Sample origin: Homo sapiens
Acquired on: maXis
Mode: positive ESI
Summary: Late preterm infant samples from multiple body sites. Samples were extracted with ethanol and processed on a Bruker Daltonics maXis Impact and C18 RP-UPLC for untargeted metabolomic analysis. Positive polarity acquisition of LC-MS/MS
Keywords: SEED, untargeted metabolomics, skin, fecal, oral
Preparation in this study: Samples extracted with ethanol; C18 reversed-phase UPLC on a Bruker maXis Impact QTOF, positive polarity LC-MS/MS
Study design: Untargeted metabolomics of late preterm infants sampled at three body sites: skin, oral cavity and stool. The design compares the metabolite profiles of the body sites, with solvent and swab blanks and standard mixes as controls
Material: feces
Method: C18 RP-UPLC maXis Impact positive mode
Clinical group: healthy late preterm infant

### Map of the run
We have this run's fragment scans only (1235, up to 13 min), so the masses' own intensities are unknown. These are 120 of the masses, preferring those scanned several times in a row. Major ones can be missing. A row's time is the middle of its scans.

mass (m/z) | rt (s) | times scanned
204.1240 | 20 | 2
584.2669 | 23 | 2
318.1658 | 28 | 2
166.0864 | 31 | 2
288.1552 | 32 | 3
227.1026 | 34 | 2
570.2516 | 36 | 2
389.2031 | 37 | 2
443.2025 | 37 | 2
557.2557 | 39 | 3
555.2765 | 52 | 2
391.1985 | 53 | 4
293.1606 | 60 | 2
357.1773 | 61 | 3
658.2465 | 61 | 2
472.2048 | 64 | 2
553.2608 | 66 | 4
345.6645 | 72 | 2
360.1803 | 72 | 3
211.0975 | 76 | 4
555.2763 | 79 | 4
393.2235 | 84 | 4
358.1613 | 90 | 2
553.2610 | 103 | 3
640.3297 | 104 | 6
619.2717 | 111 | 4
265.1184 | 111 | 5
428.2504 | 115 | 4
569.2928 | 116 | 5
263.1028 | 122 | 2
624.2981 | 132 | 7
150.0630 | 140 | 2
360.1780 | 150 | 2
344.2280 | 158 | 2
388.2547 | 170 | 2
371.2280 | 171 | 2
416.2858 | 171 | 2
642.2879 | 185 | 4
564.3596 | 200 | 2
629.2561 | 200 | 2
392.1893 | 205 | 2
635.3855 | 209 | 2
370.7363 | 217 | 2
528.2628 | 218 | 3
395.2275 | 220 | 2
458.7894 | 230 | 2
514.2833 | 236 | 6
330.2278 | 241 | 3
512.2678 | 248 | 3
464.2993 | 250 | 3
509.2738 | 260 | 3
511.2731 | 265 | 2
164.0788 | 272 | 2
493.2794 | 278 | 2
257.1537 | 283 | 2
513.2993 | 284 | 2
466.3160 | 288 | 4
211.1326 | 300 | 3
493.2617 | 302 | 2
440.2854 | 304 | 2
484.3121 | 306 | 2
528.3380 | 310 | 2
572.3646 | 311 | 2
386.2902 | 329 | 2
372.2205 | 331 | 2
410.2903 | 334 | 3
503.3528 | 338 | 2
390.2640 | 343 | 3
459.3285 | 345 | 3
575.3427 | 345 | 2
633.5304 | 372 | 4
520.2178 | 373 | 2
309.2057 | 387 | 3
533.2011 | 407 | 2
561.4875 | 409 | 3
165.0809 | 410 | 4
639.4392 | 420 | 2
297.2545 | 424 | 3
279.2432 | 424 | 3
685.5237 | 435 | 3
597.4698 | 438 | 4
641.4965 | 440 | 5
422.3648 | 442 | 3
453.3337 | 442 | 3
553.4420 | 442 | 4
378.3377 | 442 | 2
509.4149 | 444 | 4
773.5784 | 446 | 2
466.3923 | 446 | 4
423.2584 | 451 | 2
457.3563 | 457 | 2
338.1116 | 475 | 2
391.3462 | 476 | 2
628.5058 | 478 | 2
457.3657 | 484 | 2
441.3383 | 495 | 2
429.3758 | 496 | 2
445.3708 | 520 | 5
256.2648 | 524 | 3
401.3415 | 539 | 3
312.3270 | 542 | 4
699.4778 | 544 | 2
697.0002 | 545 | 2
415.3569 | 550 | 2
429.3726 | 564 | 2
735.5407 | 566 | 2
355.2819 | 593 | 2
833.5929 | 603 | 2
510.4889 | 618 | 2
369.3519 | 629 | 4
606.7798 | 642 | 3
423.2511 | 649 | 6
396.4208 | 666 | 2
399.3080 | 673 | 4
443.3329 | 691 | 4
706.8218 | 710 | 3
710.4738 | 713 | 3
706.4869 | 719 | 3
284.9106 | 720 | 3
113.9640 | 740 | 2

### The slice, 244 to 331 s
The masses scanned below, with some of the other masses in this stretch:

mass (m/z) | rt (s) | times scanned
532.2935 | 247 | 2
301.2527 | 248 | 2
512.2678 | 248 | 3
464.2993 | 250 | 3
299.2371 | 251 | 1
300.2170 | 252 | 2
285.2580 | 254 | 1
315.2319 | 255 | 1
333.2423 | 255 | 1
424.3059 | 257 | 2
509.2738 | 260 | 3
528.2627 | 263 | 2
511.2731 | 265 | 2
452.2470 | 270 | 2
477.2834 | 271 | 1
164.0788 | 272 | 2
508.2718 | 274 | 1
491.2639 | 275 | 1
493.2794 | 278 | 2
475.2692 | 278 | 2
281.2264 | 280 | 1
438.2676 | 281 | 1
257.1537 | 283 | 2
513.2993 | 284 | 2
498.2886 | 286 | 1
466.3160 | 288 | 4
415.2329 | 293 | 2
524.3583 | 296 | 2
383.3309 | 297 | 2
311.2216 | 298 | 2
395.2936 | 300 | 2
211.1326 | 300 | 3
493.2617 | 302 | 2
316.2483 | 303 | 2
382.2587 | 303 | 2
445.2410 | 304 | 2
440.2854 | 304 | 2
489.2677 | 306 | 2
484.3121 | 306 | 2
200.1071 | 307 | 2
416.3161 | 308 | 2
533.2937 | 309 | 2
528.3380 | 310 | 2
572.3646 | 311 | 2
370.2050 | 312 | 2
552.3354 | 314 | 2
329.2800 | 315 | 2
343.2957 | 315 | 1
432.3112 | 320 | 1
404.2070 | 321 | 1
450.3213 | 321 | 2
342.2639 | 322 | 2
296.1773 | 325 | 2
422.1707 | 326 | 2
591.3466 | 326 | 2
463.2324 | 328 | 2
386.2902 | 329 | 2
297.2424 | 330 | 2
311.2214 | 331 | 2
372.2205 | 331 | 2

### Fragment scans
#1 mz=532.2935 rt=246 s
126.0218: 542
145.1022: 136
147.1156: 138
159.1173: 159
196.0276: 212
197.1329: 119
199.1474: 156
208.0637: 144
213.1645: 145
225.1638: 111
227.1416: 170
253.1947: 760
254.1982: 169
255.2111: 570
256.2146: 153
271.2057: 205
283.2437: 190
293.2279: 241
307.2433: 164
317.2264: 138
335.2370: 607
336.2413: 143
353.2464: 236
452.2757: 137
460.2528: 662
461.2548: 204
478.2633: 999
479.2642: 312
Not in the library, but it fragments like a known compound (CC(CCC(O)C(C)C(=O)NCCS(=O)(=O)O)C1CCC2C3C(O)CC4CC(O)CCC4(C)C3CC(O)C12C) offset by -42.0470 = -C3H6. Likely C26H45NO8S, observed as [M+H]+. Treat the relationship as a lead only.
Assigned peaks:
- 478.2633 C26H40NO5S+ (3 H2O lost)
- 460.2528 C26H38NO4S+
- 335.2370 C24H31O+
- 307.2433 C23H31+
- 255.2111 C19H27+
- 253.1947 C19H25+
- 225.1638 C17H21+
- 213.1645 C16H21+
- 208.0637 C7H14NO4S+
- 199.1474 C15H19+
- 197.1329 C15H17+
- 159.1173 C12H15+
- 145.1022 C11H13+
- 126.0218 C2H8NO3S+

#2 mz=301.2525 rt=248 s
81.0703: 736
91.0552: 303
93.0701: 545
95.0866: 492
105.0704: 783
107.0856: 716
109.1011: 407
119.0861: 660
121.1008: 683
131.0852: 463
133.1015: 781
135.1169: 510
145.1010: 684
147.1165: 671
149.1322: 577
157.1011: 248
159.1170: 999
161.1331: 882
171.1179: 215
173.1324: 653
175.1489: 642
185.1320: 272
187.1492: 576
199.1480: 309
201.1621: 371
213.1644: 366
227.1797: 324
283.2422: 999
Ion formula C21H33O+; adduct and structure open. Class: Steroids and steroid derivatives.
Assigned peaks:
- 283.2422 C21H31+ (H2O lost)
- 227.1797 C17H23+ (C4H10O lost)
- 213.1644 C16H21+ (C5H12O lost)
- 199.1480 C15H19+
- 187.1492 C14H19+
- 185.1320 C14H17+
- 175.1489 C13H19+
- 173.1324 C13H17+
- 171.1179 C13H15+
- 161.1331 C12H17+
- 159.1170 C12H15+
- 157.1011 C12H13+
- 149.1322 C11H17+
- 147.1165 C11H15+
- 145.1010 C11H13+
- 135.1169 C10H15+
- 133.1015 C10H13+
- 131.0852 C10H11+
- 121.1008 C9H13+
- 119.0861 C9H11+
- 109.1011 C8H13+
- 107.0856 C8H11+
- 105.0704 C8H9+
- 95.0866 C7H11+
- 93.0701 C7H9+
- 91.0552 C7H7+
- 81.0703 C6H9+

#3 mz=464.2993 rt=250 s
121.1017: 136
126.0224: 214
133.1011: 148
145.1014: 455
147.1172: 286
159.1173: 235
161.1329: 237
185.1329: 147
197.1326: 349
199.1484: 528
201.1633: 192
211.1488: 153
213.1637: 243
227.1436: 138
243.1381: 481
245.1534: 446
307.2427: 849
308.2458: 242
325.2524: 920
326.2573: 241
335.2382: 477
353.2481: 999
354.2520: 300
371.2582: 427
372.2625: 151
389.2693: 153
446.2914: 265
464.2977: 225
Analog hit: a known compound | CC(CCC(=O)OCCN)C1CCC2C3C(O)CC4CC(O)CCC4(C)C3CC(=O)C12C | [M+H]+ | delta +13.9793 | +O -H2. Likely C26H41NO6, observed as [M+H]+. The link is tentative.
Assigned peaks:
- 464.2977 C26H42NO6+ precursor
- 446.2914 C26H40NO5+ (H2O lost)
- 389.2693 C24H37O4+ (C2H5NO2 lost)
- 371.2582 C24H35O3+ (C2H7NO3 lost)
- 353.2481 C24H33O2+
- 335.2382 C24H31O+
- 325.2524 C23H33O+
- 307.2427 C23H31+
- 245.1534 C16H21O2+
- 243.1381 C16H19O2+
- 227.1436 C16H19O+
- 213.1637 C16H21+
- 211.1488 C16H19+
- 199.1484 C15H19+
- 197.1326 C15H17+
- 185.1329 C14H17+
- 161.1329 C12H17+
- 159.1173 C12H15+
- 147.1172 C11H15+
- 133.1011 C10H13+
- 121.1017 C9H13+

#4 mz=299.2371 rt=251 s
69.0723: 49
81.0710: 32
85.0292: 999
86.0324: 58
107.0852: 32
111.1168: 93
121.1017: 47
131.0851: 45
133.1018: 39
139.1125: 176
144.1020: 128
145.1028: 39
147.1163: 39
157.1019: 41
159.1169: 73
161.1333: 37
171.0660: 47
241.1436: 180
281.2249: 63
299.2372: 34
Ion formula probably C21H31O+. This scan alone may not settle the call. Some main peaks are unassigned, so the spectrum may be mixed.

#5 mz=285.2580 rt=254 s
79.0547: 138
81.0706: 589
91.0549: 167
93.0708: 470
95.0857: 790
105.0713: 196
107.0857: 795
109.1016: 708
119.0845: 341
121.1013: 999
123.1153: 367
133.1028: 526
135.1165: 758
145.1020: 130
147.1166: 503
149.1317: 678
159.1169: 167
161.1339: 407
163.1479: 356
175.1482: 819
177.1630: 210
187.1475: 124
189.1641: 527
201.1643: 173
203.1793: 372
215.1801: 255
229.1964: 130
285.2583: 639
Ion formula C21H33+; adduct and structure open.
Assigned peaks:
- 285.2583 C21H33+ precursor
- 215.1801 C16H23+ (C5H10 lost)
- 203.1793 C15H23+ (C6H10 lost)
- 201.1643 C15H21+ (C6H12 lost)
- 189.1641 C14H21+ (C7H12 lost)
- 187.1475 C14H19+ (C7H14 lost)
- 177.1630 C13H21+
- 175.1482 C13H19+
- 163.1479 C12H19+
- 159.1169 C12H15+
- 149.1317 C11H17+
- 147.1166 C11H15+
- 145.1020 C11H13+
- 135.1165 C10H15+
- 121.1013 C9H13+
- 109.1016 C8H13+
- 107.0857 C8H11+
- 95.0857 C7H11+
- 93.0708 C7H9+
- 91.0549 C7H7+
- 81.0706 C6H9+
- 79.0547 C6H7+

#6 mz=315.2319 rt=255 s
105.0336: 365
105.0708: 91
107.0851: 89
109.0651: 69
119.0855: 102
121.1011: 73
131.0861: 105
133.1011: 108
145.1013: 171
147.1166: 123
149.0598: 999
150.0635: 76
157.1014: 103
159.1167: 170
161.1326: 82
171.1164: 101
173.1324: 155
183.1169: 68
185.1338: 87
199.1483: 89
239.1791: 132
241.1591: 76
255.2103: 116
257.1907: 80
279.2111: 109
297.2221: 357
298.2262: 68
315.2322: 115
Ion formula probably C21H31O2+.
Assigned peaks:
- 315.2322 C21H31O2+ precursor
- 297.2221 C21H29O+ (H2O lost)
- 279.2111 C21H27+ (2 H2O lost)
- 257.1907 C18H25O+ (C3H6O lost)
- 255.2103 C19H27+ (C2H4O2 lost)
- 241.1591 C17H21O+ (C4H10O lost)
- 239.1791 C18H23+ (C3H8O2 lost)
- 199.1483 C15H19+
- 183.1169 C14H15+
- 173.1324 C13H17+
- 171.1164 C13H15+
- 161.1326 C12H17+
- 159.1167 C12H15+
- 157.1014 C12H13+
- 149.0598 C9H9O2+
- 147.1166 C11H15+
- 145.1013 C11H13+
- 133.1011 C10H13+
- 131.0861 C10H11+
- 121.1011 C9H13+
- 119.0855 C9H11+
- 109.0651 C7H9O+
- 107.0851 C8H11+
- 105.0708 C8H9+
- 105.0336 C7H5O+

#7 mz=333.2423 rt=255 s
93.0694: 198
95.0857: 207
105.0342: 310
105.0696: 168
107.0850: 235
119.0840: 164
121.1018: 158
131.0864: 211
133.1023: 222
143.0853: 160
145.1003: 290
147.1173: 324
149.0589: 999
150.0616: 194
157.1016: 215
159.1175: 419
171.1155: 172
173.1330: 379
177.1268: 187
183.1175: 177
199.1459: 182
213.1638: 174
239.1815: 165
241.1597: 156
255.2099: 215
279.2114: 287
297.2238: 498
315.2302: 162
Ion formula C21H33O3+; adduct and structure open.
Possible structures for C21H32O3 [M+H]+ (probability):
- 5beta-dihydrodeoxycorticosterone, CC12CCC(=O)CC1CCC1C2CCC2(C)C(C(=O)CO)CCC12 0.20
- 17alpha-hydroxypregnenolone, CC(=O)C1(O)CCC2C3CC=C4CC(O)CCC4(C)C3CCC21C 0.10
- Alfaxalone, CC(=O)C1CCC2C3CCC4CC(O)CCC4(C)C3C(=O)CC12C 0.07
- CC(=O)C12OC1CC1C3CCC4CC(O)CCC4(C)C3CCC12C 0.06
- CC(=O)C1CCC2C3CC(O)C4CC(O)CCC4(C)C3=CCC12C 0.04
- none of these 0.53
Assigned peaks:
- 279.2114 C21H27+ (3 H2O lost)
- 213.1638 C16H21+
- 183.1175 C14H15+
- 177.1268 C12H17O+
- 173.1330 C13H17+
- 159.1175 C12H15+
- 157.1016 C12H13+
- 149.0589 C9H9O2+
- 147.1173 C11H15+
- 143.0853 C11H11+
- 133.1023 C10H13+
- 131.0864 C10H11+
- 121.1018 C9H13+
- 107.0850 C8H11+
- 105.0696 C8H9+
- 105.0342 C7H5O+
- 95.0857 C7H11+
- 93.0694 C7H9+

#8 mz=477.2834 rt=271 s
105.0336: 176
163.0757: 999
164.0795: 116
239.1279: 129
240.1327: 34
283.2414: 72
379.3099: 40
Ion formula probably C27H41O7+. This scan alone may not settle the call.
Assigned peaks:
- 283.2414 C21H31+
- 239.1279 C13H19O4+
- 163.0757 C10H11O2+
- 105.0336 C7H5O+

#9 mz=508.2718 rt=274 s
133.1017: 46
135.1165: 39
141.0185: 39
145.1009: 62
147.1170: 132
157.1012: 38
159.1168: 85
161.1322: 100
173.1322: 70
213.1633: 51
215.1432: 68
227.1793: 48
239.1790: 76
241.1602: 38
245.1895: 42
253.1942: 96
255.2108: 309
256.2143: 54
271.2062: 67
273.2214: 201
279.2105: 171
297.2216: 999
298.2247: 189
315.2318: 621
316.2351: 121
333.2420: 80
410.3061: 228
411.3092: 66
By mass alone: 173.1322 C13H17+, 161.1322 C12H17+, 159.1168 C12H15+, 147.1170 C11H15+, 145.1009 C11H13+. No confident formula. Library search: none.

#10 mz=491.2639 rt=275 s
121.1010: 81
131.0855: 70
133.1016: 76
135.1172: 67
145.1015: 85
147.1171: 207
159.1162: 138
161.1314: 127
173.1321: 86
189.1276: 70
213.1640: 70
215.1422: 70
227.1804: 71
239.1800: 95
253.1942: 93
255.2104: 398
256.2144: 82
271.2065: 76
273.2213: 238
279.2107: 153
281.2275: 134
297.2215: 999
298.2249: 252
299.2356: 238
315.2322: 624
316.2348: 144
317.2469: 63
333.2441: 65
Ion formula C27H39O8+; adduct and structure open.
Assigned peaks:
- 317.2469 C21H33O2+
- 315.2322 C21H31O2+
- 297.2215 C21H29O+
- 281.2275 C21H29+
- 279.2107 C21H27+
- 273.2213 C19H29O+
- 271.2065 C19H27O+
- 255.2104 C19H27+
- 239.1800 C18H23+
- 227.1804 C17H23+
- 213.1640 C16H21+
- 189.1276 C13H17O+
- 173.1321 C13H17+
- 159.1162 C12H15+
- 147.1171 C11H15+
- 145.1015 C11H13+
- 135.1172 C10H15+
- 133.1016 C10H13+
- 131.0855 C10H11+
- 121.1010 C9H13+

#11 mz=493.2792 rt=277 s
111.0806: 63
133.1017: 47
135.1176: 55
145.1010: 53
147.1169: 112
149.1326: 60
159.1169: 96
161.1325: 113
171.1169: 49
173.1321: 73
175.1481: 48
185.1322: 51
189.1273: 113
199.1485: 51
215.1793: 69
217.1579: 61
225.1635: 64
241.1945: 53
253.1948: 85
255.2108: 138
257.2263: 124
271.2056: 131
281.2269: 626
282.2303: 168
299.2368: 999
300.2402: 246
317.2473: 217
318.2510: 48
Ion formula probably C27H41O8+. Class: Steroids and steroid derivatives.
Possible structures (probability):
- CC(=O)C1CCC2C3CC=C4CC(OC5OC(C(=O)O)C(O)C(O)C5O)CCC4(C)C3CCC12C as [M+H]+ (in silico) 0.09
- 17alpha-hydroxypregnanolone glucuronide, CC(=O)C1(O)CCC2C3CCC4CC(OC5OC(C(=O)O)C(O)C(O)C5O)CCC4(C)C3CCC21C as [M+H-H2O]+ 0.03
- none of these 0.88
Assigned peaks:
- 317.2473 C21H33O2+
- 299.2368 C21H31O+
- 281.2269 C21H29+
- 271.2056 C19H27O+
- 257.2263 C19H29+
- 255.2108 C19H27+
- 253.1948 C19H25+
- 241.1945 C18H25+
- 225.1635 C17H21+
- 215.1793 C16H23+
- 199.1485 C15H19+
- 189.1273 C13H17O+
- 185.1322 C14H17+
- 175.1481 C13H19+
- 173.1321 C13H17+
- 171.1169 C13H15+
- 161.1325 C12H17+
- 159.1169 C12H15+
- 149.1326 C11H17+
- 147.1169 C11H15+
- 145.1010 C11H13+
- 135.1176 C10H15+
- 133.1017 C10H13+
- 111.0806 C7H11O+

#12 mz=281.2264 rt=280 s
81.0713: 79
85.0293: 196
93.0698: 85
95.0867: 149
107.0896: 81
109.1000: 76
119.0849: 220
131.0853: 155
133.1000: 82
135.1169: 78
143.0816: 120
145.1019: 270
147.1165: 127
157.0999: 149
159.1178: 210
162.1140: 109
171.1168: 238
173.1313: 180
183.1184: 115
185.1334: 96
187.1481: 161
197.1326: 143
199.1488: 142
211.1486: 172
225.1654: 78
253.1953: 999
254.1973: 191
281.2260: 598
Ion formula probably C21H29+.
Assigned peaks:
- 281.2260 C21H29+ precursor
- 253.1953 C19H25+ (C2H4 lost)
- 211.1486 C16H19+ (C5H10 lost)
- 199.1488 C15H19+ (C6H10 lost)
- 197.1326 C15H17+ (C6H12 lost)
- 187.1481 C14H19+ (C7H10 lost)
- 185.1334 C14H17+ (C7H12 lost)
- 171.1168 C13H15+
- 159.1178 C12H15+
- 147.1165 C11H15+
- 145.1019 C11H13+
- 135.1169 C10H15+
- 131.0853 C10H11+
- 119.0849 C9H11+
- 93.0698 C7H9+

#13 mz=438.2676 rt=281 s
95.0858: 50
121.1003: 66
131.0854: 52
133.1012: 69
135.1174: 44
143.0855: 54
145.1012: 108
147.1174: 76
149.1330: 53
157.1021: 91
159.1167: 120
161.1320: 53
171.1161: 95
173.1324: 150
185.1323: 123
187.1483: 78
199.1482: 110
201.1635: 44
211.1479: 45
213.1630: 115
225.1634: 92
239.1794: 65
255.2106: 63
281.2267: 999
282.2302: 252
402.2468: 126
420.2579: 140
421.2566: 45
Ion C24H40NO4S+, likely [M+H]+ of C24H39NO4S; structure open. Class: Steroids and steroid derivatives.
Assigned peaks:
- 420.2579 C24H38NO3S+ (H2O lost)
- 402.2468 C24H36NO2S+ (2 H2O lost)
- 281.2267 C21H29+
- 255.2106 C19H27+
- 239.1794 C18H23+
- 225.1634 C17H21+
- 211.1479 C16H19+
- 201.1635 C15H21+
- 199.1482 C15H19+
- 187.1483 C14H19+
- 185.1323 C14H17+
- 173.1324 C13H17+
- 171.1161 C13H15+
- 161.1320 C12H17+
- 159.1167 C12H15+
- 157.1021 C12H13+
- 149.1330 C11H17+
- 147.1174 C11H15+
- 145.1012 C11H13+
- 143.0855 C11H11+
- 135.1174 C10H15+
- 133.1012 C10H13+
- 131.0854 C10H11+
- 95.0858 C7H11+

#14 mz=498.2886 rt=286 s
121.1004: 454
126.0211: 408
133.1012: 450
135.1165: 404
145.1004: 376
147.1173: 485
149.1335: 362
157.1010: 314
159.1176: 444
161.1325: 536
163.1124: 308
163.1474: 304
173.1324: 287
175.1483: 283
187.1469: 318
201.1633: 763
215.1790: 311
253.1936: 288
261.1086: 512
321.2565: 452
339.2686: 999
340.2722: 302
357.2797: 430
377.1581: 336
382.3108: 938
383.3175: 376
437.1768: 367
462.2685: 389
Ion formula C26H44NO6S+; adduct and structure open.
Assigned peaks:
- 462.2685 C26H40NO4S+ (2 H2O lost)
- 357.2797 C24H37O2+
- 339.2686 C24H35O+
- 215.1790 C16H23+
- 201.1633 C15H21+
- 175.1483 C13H19+
- 173.1324 C13H17+
- 163.1474 C12H19+
- 163.1124 C11H15O+
- 161.1325 C12H17+
- 159.1176 C12H15+
- 157.1010 C12H13+
- 149.1335 C11H17+
- 147.1173 C11H15+
- 145.1004 C11H13+
- 135.1165 C10H15+
- 133.1012 C10H13+
- 126.0211 C2H8NO3S+
- 121.1004 C9H13+

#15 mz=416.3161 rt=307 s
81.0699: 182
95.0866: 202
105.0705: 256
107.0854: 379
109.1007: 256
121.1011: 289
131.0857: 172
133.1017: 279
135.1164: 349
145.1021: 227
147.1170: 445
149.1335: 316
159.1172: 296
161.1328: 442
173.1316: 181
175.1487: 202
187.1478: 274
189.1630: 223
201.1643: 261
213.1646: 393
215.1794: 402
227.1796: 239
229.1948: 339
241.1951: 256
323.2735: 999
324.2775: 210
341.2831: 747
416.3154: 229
Ion formula C26H42NO3+; adduct and structure open.
Assigned peaks:
- 416.3154 C26H42NO3+ precursor
- 341.2831 C24H37O+ (C2H5NO2 lost)
- 323.2735 C24H35+ (C2H7NO3 lost)
- 241.1951 C18H25+
- 229.1948 C17H25+
- 227.1796 C17H23+
- 215.1794 C16H23+
- 213.1646 C16H21+
- 201.1643 C15H21+
- 189.1630 C14H21+
- 187.1478 C14H19+
- 175.1487 C13H19+
- 161.1328 C12H17+
- 159.1172 C12H15+
- 149.1335 C11H17+
- 147.1170 C11H15+
- 145.1021 C11H13+
- 135.1164 C10H15+
- 133.1017 C10H13+
- 131.0857 C10H11+
- 121.1011 C9H13+
- 109.1007 C8H13+
- 107.0854 C8H11+
- 105.0705 C8H9+
- 95.0866 C7H11+
- 81.0699 C6H9+

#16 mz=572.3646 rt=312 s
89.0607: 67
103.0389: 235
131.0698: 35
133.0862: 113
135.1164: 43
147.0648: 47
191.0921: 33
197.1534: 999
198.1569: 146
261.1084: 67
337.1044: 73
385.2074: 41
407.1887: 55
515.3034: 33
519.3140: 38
Ion C26H54NO12+, likely [M+NH4]+ of C26H50O12; structure open.
Assigned peaks:
- 385.2074 C16H33O10+
- 197.1534 C12H21O2+
- 147.0648 C6H11O4+
- 135.1164 C10H15+
- 133.0862 C6H13O3+
- 103.0389 C4H7O3+
- 89.0607 C4H9O2+

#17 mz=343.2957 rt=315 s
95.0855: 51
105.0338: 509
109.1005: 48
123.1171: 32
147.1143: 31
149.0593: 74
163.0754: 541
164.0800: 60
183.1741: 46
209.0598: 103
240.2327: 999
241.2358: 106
Ion formula C19H39N2O3+; adduct and structure open. Class: Carboxylic acids and derivatives.
Assigned peaks:
- 240.2327 C15H30NO+
- 183.1741 C12H23O+
- 163.0754 C10H11O2+
- 149.0593 C9H9O2+
- 109.1005 C8H13+
- 105.0338 C7H5O+
- 95.0855 C7H11+

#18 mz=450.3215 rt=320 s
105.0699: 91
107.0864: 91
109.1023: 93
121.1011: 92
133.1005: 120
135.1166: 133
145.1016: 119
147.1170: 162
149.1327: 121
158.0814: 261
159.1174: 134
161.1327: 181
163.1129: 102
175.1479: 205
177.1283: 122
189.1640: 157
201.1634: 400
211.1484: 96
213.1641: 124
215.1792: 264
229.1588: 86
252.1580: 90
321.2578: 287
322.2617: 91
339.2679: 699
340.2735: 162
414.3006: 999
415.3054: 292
Tentative: Glycoursodeoxycholic acid (C26H43NO5, [M+H]+), CC(CCC(=O)NCC(=O)O)C1CCC2C3C(O)CC4CC(O)CCC4(C)C3CCC12C, or a close isomer. The isomer glycodeoxycholic acid (CC(CCC(=O)NCC(=O)O)C1CCC2C3CCC4CC(O)CCC4(C)C3CC(O)C12C) fits about as well. Compound class: Lipids and lipid-like molecules / Steroids and steroid derivatives.
Assigned peaks:
- 414.3006 C26H40NO3+ (2 H2O lost)
- 339.2679 C24H35O+
- 321.2578 C24H33+
- 229.1588 C16H21O+
- 215.1792 C16H23+
- 213.1641 C16H21+
- 211.1484 C16H19+
- 201.1634 C15H21+
- 189.1640 C14H21+
- 177.1283 C12H17O+
- 175.1479 C13H19+
- 161.1327 C12H17+
- 159.1174 C12H15+
- 158.0814 C7H12NO3+
- 149.1327 C11H17+
- 147.1170 C11H15+
- 145.1016 C11H13+
- 135.1166 C10H15+
- 133.1005 C10H13+
- 121.1011 C9H13+
- 107.0864 C8H11+

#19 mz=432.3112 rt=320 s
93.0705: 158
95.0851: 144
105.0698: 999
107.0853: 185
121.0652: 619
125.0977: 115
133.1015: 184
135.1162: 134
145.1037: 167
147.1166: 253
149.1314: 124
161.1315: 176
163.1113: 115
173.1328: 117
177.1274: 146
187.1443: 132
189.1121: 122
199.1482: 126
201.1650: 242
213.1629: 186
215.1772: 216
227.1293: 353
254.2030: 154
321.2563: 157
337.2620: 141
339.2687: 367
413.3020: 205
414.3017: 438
Elutes with scan 18, and the two masses fit one molecule, C26H43NO5, as [M+H]+ there and [M+H-H2O]+ here. The ion is then C26H42NO4+.
Assigned peaks:
- 414.3017 C26H40NO3+ (H2O lost)
- 339.2687 C24H35O+ (C2H7NO3 lost)
- 337.2620 C20H35NO3+•
- 254.2030 C19H26+•
- 201.1650 C15H21+
- 199.1482 C15H19+
- 189.1121 C9H17O4+
- 177.1274 C12H17O+
- 173.1328 C13H17+
- 163.1113 C11H15O+
- 147.1166 C11H15+
- 135.1162 C10H15+
- 133.1015 C10H13+
- 121.0652 C8H9O+
- 107.0853 C8H11+
- 105.0698 C8H9+
- 95.0851 C7H11+
- 93.0705 C7H9+

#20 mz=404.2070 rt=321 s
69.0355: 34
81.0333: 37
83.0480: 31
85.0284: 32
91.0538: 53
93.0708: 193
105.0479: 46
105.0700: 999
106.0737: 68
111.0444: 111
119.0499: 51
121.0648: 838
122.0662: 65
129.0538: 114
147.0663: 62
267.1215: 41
Ion C22H30NO6+, likely [M+NH4]+ of C22H26O6; structure open.
Possible structures for C22H26O6 [M+NH4]+ (probability):
- Cc1ccc(C2OC3COC(c4ccc(C)cc4)OC3C(C(O)CO)O2)cc1 0.47
- Cc1ccc(C2OCC(C(O)C(O)C3COC(c4ccc(C)cc4)O3)O2)cc1 0.09
- Cc1ccccc1C1OC2COC(c3ccccc3C)OC2C(C(O)CO)O1 0.04
- Cc1ccc(C2OCC(C3OC(c4ccc(C)cc4)OC3C(O)CO)O2)cc1 0.03
- none of these 0.37
Assigned peaks:
- 147.0663 C6H11O4+
- 129.0538 C6H9O3+
- 121.0648 C8H9O+
- 119.0499 C8H7O+
- 111.0444 C6H7O2+
- 105.0700 C8H9+
- 93.0708 C7H9+
- 91.0538 C7H7+

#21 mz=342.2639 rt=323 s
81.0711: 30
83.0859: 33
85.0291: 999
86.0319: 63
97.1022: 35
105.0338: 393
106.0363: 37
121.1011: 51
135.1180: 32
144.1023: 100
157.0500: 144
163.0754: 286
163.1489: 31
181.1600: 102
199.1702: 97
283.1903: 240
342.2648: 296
[M+H]+ of CAR 12:1, C19H35NO4 (rule-based lipid annotation).
Assigned peaks:
- 342.2648 C19H36NO4+ precursor
- 283.1903 C16H27O4+ (C3H9N lost)
- 199.1702 C12H23O2+
- 163.0754 C10H11O2+
- 157.0500 C7H9O4+
- 144.1023 C7H14NO2+
- 121.1011 C9H13+
- 105.0338 C7H5O+
- 85.0291 C4H5O2+

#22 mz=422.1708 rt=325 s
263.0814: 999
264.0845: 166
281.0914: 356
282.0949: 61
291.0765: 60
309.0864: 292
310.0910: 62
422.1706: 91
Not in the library, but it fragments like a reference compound (CC(C)CC(NC(=O)c1cc(-c2ccccn2)nc2ccccc12)C(=O)O) offset by +58.0055 = +C2H2O2. That gives C23H23N3O5 ([M+H]+). The formula is firmer than the structure.
Assigned peaks:
- 422.1706 C23H24N3O5+ precursor
- 309.0864 C17H13N2O4+
- 291.0765 C17H11N2O3+
- 281.0914 C16H13N2O3+
- 263.0814 C16H11N2O2+

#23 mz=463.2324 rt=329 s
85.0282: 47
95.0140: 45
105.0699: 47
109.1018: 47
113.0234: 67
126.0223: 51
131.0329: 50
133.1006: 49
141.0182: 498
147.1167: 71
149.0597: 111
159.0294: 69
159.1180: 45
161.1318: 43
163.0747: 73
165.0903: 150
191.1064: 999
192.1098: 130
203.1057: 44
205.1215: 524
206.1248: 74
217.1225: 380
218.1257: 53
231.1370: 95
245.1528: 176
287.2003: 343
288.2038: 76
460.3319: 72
Ion formula C25H35O8+; adduct and structure open.
Assigned peaks:
- 287.2003 C19H27O2+
- 217.1225 C14H17O2+
- 191.1064 C12H15O2+
- 165.0903 C10H13O2+
- 163.0747 C10H11O2+
- 161.1318 C12H17+
- 159.1180 C12H15+
- 159.0294 C6H7O5+
- 149.0597 C9H9O2+
- 147.1167 C11H15+
- 141.0182 C6H5O4+
- 133.1006 C10H13+
- 113.0234 C5H5O3+
- 109.1018 C8H13+
- 105.0699 C8H9+
- 85.0282 C4H5O2+

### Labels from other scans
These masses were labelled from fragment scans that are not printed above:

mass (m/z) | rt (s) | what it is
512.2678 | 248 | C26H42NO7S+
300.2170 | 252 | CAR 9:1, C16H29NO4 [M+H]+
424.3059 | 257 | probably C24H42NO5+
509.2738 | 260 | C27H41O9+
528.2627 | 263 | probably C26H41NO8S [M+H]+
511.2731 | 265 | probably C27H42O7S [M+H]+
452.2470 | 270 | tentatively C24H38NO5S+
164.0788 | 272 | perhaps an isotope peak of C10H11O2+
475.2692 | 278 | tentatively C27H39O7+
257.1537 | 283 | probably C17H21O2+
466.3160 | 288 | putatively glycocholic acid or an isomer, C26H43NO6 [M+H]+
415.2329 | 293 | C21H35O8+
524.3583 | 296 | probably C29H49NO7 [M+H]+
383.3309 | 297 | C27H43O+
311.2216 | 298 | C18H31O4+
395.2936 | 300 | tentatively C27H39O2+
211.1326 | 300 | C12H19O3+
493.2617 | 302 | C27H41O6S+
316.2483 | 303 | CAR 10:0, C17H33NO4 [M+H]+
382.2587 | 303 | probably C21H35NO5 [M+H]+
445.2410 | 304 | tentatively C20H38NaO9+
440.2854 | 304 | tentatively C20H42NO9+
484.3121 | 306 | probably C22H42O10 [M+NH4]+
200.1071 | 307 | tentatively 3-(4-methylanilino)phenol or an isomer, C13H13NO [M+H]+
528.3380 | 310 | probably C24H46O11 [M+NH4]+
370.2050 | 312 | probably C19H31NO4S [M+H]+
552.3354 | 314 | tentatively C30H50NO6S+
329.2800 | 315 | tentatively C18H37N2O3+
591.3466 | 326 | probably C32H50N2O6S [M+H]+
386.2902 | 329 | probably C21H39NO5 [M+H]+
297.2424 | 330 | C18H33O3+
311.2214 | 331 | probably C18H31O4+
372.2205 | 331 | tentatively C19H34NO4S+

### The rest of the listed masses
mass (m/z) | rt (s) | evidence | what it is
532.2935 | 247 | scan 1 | probably C26H45NO8S [M+H]+
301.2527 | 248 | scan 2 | C21H33O+
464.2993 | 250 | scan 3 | probably C26H41NO6 [M+H]+
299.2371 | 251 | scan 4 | tentatively C21H31O+ (the spectrum may be mixed)
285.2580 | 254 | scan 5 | C21H33+
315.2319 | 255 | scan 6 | tentatively C21H31O2+
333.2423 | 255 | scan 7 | C21H33O3+
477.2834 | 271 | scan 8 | tentatively C27H41O7+
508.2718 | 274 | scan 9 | unknown
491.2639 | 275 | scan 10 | C27H39O8+
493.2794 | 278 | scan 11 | tentatively C27H41O8+
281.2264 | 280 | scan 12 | tentatively C21H29+
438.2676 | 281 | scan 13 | probably C24H39NO4S [M+H]+
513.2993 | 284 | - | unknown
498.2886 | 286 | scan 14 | C26H44NO6S+
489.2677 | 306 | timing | probably [M+Na]+ of the molecule that gives 484.3121 (C22H42O10)
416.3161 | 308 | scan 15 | C26H42NO3+
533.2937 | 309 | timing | probably [M+Na]+ of the molecule that gives 528.3380 (C24H46O11)
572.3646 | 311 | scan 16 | probably C26H50O12 [M+NH4]+
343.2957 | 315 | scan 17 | C19H39N2O3+
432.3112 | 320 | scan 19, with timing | probably [M+H-H2O]+ of the molecule that gives 450.3213 (tentatively Glycoursodeoxycholic acid or an isomer)
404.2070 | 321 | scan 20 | probably C22H26O6 [M+NH4]+
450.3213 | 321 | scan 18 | tentatively Glycoursodeoxycholic acid or an isomer, C26H43NO5 [M+H]+
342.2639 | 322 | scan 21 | CAR 12:1, C19H35NO4 [M+H]+
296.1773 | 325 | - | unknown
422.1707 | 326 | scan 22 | probably C23H23N3O5 [M+H]+
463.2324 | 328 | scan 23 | C25H35O8+

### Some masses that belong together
- At 306 s, 2 masses probably come from one molecule, C22H42O10: 484.3121 [M+NH4]+ and 489.2677 [M+Na]+.
- At 310 s, 2 masses probably come from one molecule, C24H46O11: 528.3380 [M+NH4]+ and 533.2937 [M+Na]+.
- At 321 s, 2 masses probably come from one molecule, tentatively Glycoursodeoxycholic acid or an isomer (C26H43NO5): 450.3213 [M+H]+ and 432.3112 [M+H-H2O]+.